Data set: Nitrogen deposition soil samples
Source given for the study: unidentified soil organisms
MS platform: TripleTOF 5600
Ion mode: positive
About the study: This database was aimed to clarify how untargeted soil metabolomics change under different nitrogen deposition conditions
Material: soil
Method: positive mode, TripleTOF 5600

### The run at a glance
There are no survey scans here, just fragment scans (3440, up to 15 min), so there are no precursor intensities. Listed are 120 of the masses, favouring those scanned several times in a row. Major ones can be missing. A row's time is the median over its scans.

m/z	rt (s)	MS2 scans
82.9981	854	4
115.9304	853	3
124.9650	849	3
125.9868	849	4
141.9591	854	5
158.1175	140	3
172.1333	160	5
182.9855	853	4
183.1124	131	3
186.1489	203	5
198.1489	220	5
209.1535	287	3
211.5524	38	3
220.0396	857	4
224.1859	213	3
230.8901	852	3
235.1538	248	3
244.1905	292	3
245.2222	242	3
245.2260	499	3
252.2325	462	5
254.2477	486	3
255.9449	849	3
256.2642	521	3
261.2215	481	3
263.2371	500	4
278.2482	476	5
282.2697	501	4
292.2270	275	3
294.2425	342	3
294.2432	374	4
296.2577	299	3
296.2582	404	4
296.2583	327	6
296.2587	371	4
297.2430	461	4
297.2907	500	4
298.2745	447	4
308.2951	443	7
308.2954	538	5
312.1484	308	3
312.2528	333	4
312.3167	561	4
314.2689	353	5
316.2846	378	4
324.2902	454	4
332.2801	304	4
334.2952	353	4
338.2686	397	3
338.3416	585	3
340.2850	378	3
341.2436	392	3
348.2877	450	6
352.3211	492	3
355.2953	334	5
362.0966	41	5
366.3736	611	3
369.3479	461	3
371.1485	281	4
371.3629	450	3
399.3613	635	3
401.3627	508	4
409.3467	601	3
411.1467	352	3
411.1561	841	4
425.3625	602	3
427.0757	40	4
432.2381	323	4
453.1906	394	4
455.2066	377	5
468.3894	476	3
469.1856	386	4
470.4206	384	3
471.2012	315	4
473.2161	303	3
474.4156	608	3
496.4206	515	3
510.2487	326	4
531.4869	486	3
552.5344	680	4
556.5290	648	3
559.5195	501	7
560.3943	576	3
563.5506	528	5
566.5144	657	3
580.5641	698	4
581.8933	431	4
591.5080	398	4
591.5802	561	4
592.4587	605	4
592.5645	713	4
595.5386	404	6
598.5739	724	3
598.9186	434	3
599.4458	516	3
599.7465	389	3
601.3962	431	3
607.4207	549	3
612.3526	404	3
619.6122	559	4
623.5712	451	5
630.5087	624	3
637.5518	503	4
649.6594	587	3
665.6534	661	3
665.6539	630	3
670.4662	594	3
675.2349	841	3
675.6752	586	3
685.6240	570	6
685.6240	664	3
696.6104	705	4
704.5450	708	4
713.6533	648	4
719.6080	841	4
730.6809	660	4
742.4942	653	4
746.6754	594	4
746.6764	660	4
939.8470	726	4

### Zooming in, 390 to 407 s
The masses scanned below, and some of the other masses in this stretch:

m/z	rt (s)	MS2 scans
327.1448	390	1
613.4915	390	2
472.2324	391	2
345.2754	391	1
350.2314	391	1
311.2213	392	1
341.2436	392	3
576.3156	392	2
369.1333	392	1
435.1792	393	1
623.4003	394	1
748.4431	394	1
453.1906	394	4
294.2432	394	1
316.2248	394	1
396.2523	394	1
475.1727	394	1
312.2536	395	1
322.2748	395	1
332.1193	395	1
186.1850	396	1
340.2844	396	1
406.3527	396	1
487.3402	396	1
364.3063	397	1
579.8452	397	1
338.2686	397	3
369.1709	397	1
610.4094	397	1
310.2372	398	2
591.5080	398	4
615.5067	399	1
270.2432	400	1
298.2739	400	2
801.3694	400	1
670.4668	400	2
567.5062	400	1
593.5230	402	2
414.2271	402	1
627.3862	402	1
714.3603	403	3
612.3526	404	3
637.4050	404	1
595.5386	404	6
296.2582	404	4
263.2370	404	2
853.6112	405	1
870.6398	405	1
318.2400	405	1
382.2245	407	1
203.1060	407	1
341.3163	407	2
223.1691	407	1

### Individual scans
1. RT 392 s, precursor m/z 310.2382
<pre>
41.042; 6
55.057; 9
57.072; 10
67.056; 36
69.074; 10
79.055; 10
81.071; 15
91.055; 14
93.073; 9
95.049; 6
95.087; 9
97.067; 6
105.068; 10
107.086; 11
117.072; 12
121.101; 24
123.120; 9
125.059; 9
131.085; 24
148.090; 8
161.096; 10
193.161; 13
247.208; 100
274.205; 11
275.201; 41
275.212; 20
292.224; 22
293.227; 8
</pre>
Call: Ion formula C18H32NO3+; adduct and structure open.
Peak formulas, by exact mass: 79.055 C6H7+; 81.071 C6H9+; 91.055 C7H7+; 95.049 C6H7O+; 95.087 C7H11+; 107.086 C8H11+; 121.101 C9H13+ (loss of C9H19NO3); 125.059 C7H9O2+ (loss of C11H23NO); 131.085 C10H11+; 161.096 C11H13O+; 247.208 C17H27O+ (loss of CH5NO2); 275.201 C18H27O2+ (loss of H2O + NH3)

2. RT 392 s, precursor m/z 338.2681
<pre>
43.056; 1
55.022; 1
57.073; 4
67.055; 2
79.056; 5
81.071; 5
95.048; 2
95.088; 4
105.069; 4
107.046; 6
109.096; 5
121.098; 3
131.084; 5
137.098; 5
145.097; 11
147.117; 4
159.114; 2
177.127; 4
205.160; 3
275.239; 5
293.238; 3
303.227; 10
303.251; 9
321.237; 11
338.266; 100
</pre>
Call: Ion formula C20H36NO3+; adduct and structure open.

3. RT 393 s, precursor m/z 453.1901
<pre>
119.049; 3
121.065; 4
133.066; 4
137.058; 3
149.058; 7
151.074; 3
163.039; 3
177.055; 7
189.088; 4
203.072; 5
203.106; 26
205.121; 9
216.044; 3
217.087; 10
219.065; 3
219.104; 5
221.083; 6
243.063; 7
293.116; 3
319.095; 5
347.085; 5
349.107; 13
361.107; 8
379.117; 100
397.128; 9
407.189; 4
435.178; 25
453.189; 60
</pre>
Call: Ion formula C26H29O7+; adduct and structure open. Possibly formed in the source.
Peak formulas, by exact mass: 133.066 C9H9O+; 177.055 C10H9O3+; 203.072 C12H11O3+; 203.106 C13H15O2+; 205.121 C13H17O2+; 217.087 C13H13O3+; 221.083 C12H13O4+; 319.095 C20H15O4+ (loss of C6H14O3); 349.107 C21H17O5+ (loss of C5H12O2); 379.117 C22H19O6+ (loss of C4H10O); 397.128 C22H21O7+ (loss of C4H8); 407.189 C25H27O5+ (loss of CH2O2); 435.178 C26H27O6+ (loss of H2O); 453.189 C26H29O7+ precursor

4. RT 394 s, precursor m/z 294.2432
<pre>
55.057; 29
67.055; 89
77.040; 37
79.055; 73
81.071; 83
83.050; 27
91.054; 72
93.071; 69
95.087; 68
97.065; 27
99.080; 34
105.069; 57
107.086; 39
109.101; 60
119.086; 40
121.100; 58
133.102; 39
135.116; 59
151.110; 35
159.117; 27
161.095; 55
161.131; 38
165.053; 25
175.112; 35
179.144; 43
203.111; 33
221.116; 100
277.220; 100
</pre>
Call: Ion formula probably C18H32NO2+.
Peak formulas, by exact mass: 67.055 C5H7+; 79.055 C6H7+; 81.071 C6H9+; 83.050 C5H7O+; 91.054 C7H7+; 93.071 C7H9+; 95.087 C7H11+ (loss of C11H21NO2); 97.065 C6H9O+ (loss of C12H23NO); 99.080 C6H11O+ (loss of C12H21NO); 105.069 C8H9+ (loss of C10H23NO2); 107.086 C8H11+ (loss of C10H21NO2); 109.101 C8H13+ (loss of C10H19NO2); 119.086 C9H11+ (loss of C9H21NO2); 121.100 C9H13+ (loss of C9H19NO2); 133.102 C10H13+ (loss of C8H19NO2); 135.116 C10H15+ (loss of C8H17NO2); 159.117 C12H15+; 179.144 C12H19O+ (loss of C6H13NO)

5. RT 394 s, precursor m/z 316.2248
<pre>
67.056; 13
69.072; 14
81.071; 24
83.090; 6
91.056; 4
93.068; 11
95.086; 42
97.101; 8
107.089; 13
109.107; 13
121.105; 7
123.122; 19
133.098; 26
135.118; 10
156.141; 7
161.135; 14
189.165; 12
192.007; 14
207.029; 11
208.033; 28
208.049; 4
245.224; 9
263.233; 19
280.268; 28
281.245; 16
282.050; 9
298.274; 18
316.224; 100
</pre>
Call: Ion formula C18H31NNaO2+; adduct and structure open. Another ion of the same compound would help confirm this.

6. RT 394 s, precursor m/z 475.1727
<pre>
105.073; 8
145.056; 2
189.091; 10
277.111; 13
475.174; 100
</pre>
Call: Ion formula C26H28NaO7+; adduct and structure open. Another ion of the same compound would help confirm this.

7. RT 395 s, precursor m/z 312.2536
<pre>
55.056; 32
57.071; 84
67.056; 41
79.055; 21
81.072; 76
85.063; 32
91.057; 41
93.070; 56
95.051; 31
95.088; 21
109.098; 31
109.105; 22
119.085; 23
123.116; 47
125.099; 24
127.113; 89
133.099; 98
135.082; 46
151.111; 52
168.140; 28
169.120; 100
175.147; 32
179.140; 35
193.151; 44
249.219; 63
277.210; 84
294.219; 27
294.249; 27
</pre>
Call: Ion formula probably C18H34NO3+. Some main peaks are unassigned, so the spectrum may be mixed.

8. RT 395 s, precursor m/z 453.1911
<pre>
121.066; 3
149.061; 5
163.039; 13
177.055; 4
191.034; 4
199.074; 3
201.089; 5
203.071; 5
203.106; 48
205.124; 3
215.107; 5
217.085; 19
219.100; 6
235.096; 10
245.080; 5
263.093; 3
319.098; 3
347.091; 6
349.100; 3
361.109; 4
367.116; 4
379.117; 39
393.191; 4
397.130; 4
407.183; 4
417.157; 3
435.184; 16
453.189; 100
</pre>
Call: Ion formula probably C26H29O7+. Possibly formed in the source.
Peak formulas, by exact mass: 121.066 C8H9O+; 149.061 C9H9O2+; 163.039 C9H7O3+; 177.055 C10H9O3+; 191.034 C10H7O4+; 199.074 C13H11O2+; 201.089 C13H13O2+; 203.071 C12H11O3+; 203.106 C13H15O2+; 205.124 C13H17O2+; 215.107 C14H15O2+; 217.085 C13H13O3+; 219.100 C13H15O3+; 235.096 C13H15O4+; 245.080 C14H13O4+; 263.093 C14H15O5+ (loss of C12H14O2); 319.098 C20H15O4+ (loss of C6H14O3); 367.116 C21H19O6+ (loss of C5H10O); 379.117 C22H19O6+ (loss of C4H10O); 397.130 C22H21O7+ (loss of C4H8); 407.183 C25H27O5+ (loss of CH2O2); 435.184 C26H27O6+ (loss of H2O); 453.189 C26H29O7+ precursor

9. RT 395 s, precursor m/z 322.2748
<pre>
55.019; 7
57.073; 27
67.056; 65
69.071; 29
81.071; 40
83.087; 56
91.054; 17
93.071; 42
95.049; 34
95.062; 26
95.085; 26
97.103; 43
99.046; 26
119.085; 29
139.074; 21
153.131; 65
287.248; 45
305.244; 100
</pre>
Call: Fragments with one fitting formula: 99.046 C5H7O2+, 95.062 C5H7N2+, 93.071 C7H9+, 83.087 C6H11+, 69.071 C5H9+, 55.019 C3H3O+.

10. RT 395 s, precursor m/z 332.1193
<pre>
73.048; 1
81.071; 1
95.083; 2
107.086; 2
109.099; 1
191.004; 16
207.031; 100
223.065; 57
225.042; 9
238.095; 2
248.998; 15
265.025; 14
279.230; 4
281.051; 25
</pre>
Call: Reads as siloxane background ion.

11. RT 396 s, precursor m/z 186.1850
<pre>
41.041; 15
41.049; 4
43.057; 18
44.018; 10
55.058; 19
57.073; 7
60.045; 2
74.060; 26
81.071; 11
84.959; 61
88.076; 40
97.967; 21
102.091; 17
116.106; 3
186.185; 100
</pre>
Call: Ion formula C11H24NO+; adduct and structure open.

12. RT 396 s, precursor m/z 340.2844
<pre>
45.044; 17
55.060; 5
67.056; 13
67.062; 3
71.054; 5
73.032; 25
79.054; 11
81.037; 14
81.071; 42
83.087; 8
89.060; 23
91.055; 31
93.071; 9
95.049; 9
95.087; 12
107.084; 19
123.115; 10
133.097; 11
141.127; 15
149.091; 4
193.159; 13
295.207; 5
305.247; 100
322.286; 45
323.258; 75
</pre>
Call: Likely formula C20H34O3 ([M+NH4]+, ion C20H38NO3+).
Ranked candidates for C20H34O3 [M+NH4]+: 10% 9-(5-heptylfuran-2-yl)nonanoic acid, CCCCCCCc1ccc(CCCCCCCCC(=O)O)o1; 6% 9-(5-hexyl-3-methylfuran-2-yl)nonanoic acid, CCCCCCc1cc(C)c(CCCCCCCCC(=O)O)o1; 84% other
Peak formulas, by exact mass: 67.056 C5H7+; 79.054 C6H7+; 81.071 C6H9+; 83.087 C6H11+; 91.055 C7H7+; 93.071 C7H9+; 95.049 C6H7O+; 141.127 C9H17O+ (loss of C11H21NO2); 193.159 C13H21O+ (loss of C7H17NO2); 305.247 C20H33O2+ (loss of H2O + NH3); 323.258 C20H35O3+ (loss of NH3)

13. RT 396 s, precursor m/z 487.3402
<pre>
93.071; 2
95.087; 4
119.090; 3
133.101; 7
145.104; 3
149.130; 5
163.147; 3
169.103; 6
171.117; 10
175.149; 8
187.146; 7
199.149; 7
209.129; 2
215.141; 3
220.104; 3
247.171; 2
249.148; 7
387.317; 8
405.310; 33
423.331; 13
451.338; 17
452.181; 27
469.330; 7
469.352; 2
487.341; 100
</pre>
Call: Ion formula probably C30H47O5+.

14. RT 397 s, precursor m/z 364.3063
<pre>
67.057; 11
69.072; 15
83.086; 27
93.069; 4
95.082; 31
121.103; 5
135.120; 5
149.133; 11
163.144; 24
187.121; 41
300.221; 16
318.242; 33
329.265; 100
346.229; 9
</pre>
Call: Ion formula probably C19H42NO5+. This scan alone may not settle the call.

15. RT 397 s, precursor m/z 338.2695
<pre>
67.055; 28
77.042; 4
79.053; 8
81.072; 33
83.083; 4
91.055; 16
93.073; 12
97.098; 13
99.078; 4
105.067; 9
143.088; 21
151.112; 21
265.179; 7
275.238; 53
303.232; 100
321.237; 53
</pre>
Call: Ion formula C20H36NO3+; adduct and structure open. This scan alone may not settle the call.
Ranked candidates for C20H32O3 [M+NH4]+: 38% CC1=CC(=O)CC2C1(C)CCC(C)C2(C)CCC(C)CC(=O)O; 62% other
Peak formulas, by exact mass: 67.055 C5H7+; 79.053 C6H7+; 91.055 C7H7+; 151.112 C10H15O+ (loss of C10H21NO2); 265.179 C16H25O3+ (loss of C4H11N); 275.238 C19H31O+ (loss of CH5NO2); 303.232 C20H31O2+ (loss of H2O + NH3)

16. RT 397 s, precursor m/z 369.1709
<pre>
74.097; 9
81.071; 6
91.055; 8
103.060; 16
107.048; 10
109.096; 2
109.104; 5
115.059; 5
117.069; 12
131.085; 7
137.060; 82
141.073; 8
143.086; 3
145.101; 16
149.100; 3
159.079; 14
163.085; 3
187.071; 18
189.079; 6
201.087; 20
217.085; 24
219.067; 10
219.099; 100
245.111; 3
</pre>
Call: Fragments with one fitting formula: 91.055 C7H7+, 81.071 C6H9+, 74.097 C4H12N+.

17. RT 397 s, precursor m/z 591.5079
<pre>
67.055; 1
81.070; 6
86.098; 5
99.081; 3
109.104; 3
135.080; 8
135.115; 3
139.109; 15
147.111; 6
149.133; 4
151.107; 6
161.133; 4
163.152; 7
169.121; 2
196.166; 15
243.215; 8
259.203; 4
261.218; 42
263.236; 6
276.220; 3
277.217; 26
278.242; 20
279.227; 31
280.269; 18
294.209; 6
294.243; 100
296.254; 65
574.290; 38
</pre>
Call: Ion formula probably C36H67N2O4+. Another ion of the same compound would help confirm this.
Peak formulas, by exact mass: 81.070 C6H9+; 135.080 C9H11O+; 149.133 C11H17+; 151.107 C5H15N2O3+; 161.133 C12H17+; 259.203 C13H27N2O3+; 261.218 C13H29N2O3+; 263.236 C18H31O+; 277.217 C18H29O2+; 279.227 C13H31N2O4+; 294.243 C18H32NO2+

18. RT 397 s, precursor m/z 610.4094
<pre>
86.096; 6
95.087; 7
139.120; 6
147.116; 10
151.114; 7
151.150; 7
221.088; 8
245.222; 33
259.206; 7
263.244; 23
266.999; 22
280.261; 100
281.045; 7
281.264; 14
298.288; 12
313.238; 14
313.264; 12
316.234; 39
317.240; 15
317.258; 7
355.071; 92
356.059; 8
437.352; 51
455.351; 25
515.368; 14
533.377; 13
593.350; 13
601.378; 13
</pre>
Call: Fragments with one fitting formula: 151.150 C11H19+, 95.087 C7H11+, 86.096 C5H12N+.

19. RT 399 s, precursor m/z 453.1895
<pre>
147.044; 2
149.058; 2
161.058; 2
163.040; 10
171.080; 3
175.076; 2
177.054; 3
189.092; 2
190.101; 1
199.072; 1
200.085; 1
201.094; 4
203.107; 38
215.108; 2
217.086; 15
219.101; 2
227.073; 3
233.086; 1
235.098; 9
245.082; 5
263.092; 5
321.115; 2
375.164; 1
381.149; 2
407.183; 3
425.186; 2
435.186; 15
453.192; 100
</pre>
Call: Likely formula C26H28O7 ([M+H]+, ion C26H29O7+).
Peak formulas, by exact mass: 147.044 C9H7O2+; 163.040 C9H7O3+; 171.080 C12H11O+; 175.076 C11H11O2+; 177.054 C10H9O3+; 189.092 C12H13O2+; 203.107 C13H15O2+; 215.108 C14H15O2+; 217.086 C13H13O3+; 219.101 C13H15O3+; 227.073 C14H11O3+; 235.098 C13H15O4+; 245.082 C14H13O4+; 263.092 C14H15O5+ (loss of C12H14O2); 321.115 C20H17O4+ (loss of C6H12O3); 381.149 C26H21O3+; 407.183 C25H27O5+ (loss of CH2O2); 453.192 C26H29O7+ precursor

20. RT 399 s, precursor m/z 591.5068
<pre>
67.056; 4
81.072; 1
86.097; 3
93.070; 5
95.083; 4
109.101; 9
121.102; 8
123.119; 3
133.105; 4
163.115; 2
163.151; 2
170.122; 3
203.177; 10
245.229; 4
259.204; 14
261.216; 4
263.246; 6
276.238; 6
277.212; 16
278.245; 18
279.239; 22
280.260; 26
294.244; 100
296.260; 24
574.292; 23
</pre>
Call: Ion formula probably C36H67N2O4+. Another ion of the same compound would help confirm this.
Peak formulas, by exact mass: 93.070 C7H9+; 109.101 C8H13+; 121.102 C9H13+; 203.177 C10H23N2O2+; 259.204 C18H27O+; 263.246 C17H31N2+; 277.212 C13H29N2O4+; 294.244 C18H32NO2+; 296.260 C18H34NO2+

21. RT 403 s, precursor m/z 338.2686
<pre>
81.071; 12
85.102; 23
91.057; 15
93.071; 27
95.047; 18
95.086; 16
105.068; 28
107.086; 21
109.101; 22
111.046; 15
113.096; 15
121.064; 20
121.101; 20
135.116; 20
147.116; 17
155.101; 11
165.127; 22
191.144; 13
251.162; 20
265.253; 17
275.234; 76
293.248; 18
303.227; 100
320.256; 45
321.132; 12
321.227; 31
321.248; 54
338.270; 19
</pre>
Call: Ion formula C20H36NO3+; adduct and structure open.

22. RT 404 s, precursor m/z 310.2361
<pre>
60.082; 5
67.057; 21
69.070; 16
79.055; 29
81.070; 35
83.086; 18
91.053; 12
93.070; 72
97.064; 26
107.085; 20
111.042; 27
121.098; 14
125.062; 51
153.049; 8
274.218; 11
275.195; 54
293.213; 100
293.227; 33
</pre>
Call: Ion formula probably C18H32NO3+.
Peak formulas, by exact mass: 69.070 C5H9+; 79.055 C6H7+; 81.070 C6H9+; 83.086 C6H11+; 93.070 C7H9+; 97.064 C6H9O+; 107.085 C8H11+; 274.218 C18H28NO+ (loss of 2 H2O); 293.213 C18H29O3+ (loss of NH3)

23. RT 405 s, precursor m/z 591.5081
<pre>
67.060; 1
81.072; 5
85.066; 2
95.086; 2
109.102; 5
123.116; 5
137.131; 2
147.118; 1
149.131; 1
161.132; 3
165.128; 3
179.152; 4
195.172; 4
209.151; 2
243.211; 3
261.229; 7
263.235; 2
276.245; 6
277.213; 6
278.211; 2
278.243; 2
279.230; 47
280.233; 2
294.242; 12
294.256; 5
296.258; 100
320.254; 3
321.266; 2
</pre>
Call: Ion formula probably C36H67N2O4+. Another ion of the same compound would help confirm this.
Peak formulas, by exact mass: 109.102 C8H13+; 123.116 C9H15+; 277.213 C13H29N2O4+; 294.242 C18H32NO2+; 296.258 C18H34NO2+

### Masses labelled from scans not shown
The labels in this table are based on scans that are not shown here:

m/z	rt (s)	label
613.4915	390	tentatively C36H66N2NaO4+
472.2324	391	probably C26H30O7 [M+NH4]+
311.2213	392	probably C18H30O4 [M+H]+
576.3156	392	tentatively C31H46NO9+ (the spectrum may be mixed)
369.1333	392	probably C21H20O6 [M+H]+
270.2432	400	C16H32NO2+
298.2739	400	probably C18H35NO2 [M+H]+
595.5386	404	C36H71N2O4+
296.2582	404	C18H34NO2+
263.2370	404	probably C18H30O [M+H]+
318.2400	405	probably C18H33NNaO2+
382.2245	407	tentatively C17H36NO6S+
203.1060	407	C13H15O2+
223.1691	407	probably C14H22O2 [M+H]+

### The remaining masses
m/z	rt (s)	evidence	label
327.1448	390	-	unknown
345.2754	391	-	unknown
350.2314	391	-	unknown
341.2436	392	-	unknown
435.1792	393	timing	probably [M+H-H2O]+ of the molecule that gives 453.1906 (C26H28O7)
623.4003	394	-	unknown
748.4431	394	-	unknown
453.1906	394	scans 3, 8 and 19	probably C26H28O7 [M+H]+
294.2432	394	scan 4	tentatively C18H32NO2+
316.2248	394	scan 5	probably C18H31NNaO2+
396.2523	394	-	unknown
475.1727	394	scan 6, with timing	probably [M+Na]+ of the molecule that gives 453.1906 (C26H28O7)
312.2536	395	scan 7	tentatively C18H34NO3+ (the spectrum may be mixed)
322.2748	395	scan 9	unknown
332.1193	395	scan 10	probably a siloxane background ion
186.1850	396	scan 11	probably C11H24NO+
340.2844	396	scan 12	probably C20H34O3 [M+NH4]+
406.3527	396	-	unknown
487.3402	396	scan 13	tentatively C30H47O5+
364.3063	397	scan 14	tentatively C19H42NO5+
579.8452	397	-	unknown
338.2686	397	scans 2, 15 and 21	probably C20H36NO3+
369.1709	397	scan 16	unknown
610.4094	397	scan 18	unknown
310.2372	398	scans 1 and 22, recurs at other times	C18H32NO3+ (perhaps background, or a peak's tail)
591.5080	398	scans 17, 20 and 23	tentatively C36H67N2O4+
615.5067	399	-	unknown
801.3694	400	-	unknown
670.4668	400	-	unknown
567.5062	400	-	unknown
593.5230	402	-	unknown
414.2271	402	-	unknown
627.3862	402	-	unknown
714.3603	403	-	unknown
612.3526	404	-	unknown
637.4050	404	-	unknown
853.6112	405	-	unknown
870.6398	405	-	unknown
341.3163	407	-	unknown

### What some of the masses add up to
- At 394 s, 3 masses probably come from one molecule, C26H28O7: 453.1906 [M+H]+, 475.1727 [M+Na]+ and 435.1792 [M+H-H2O]+.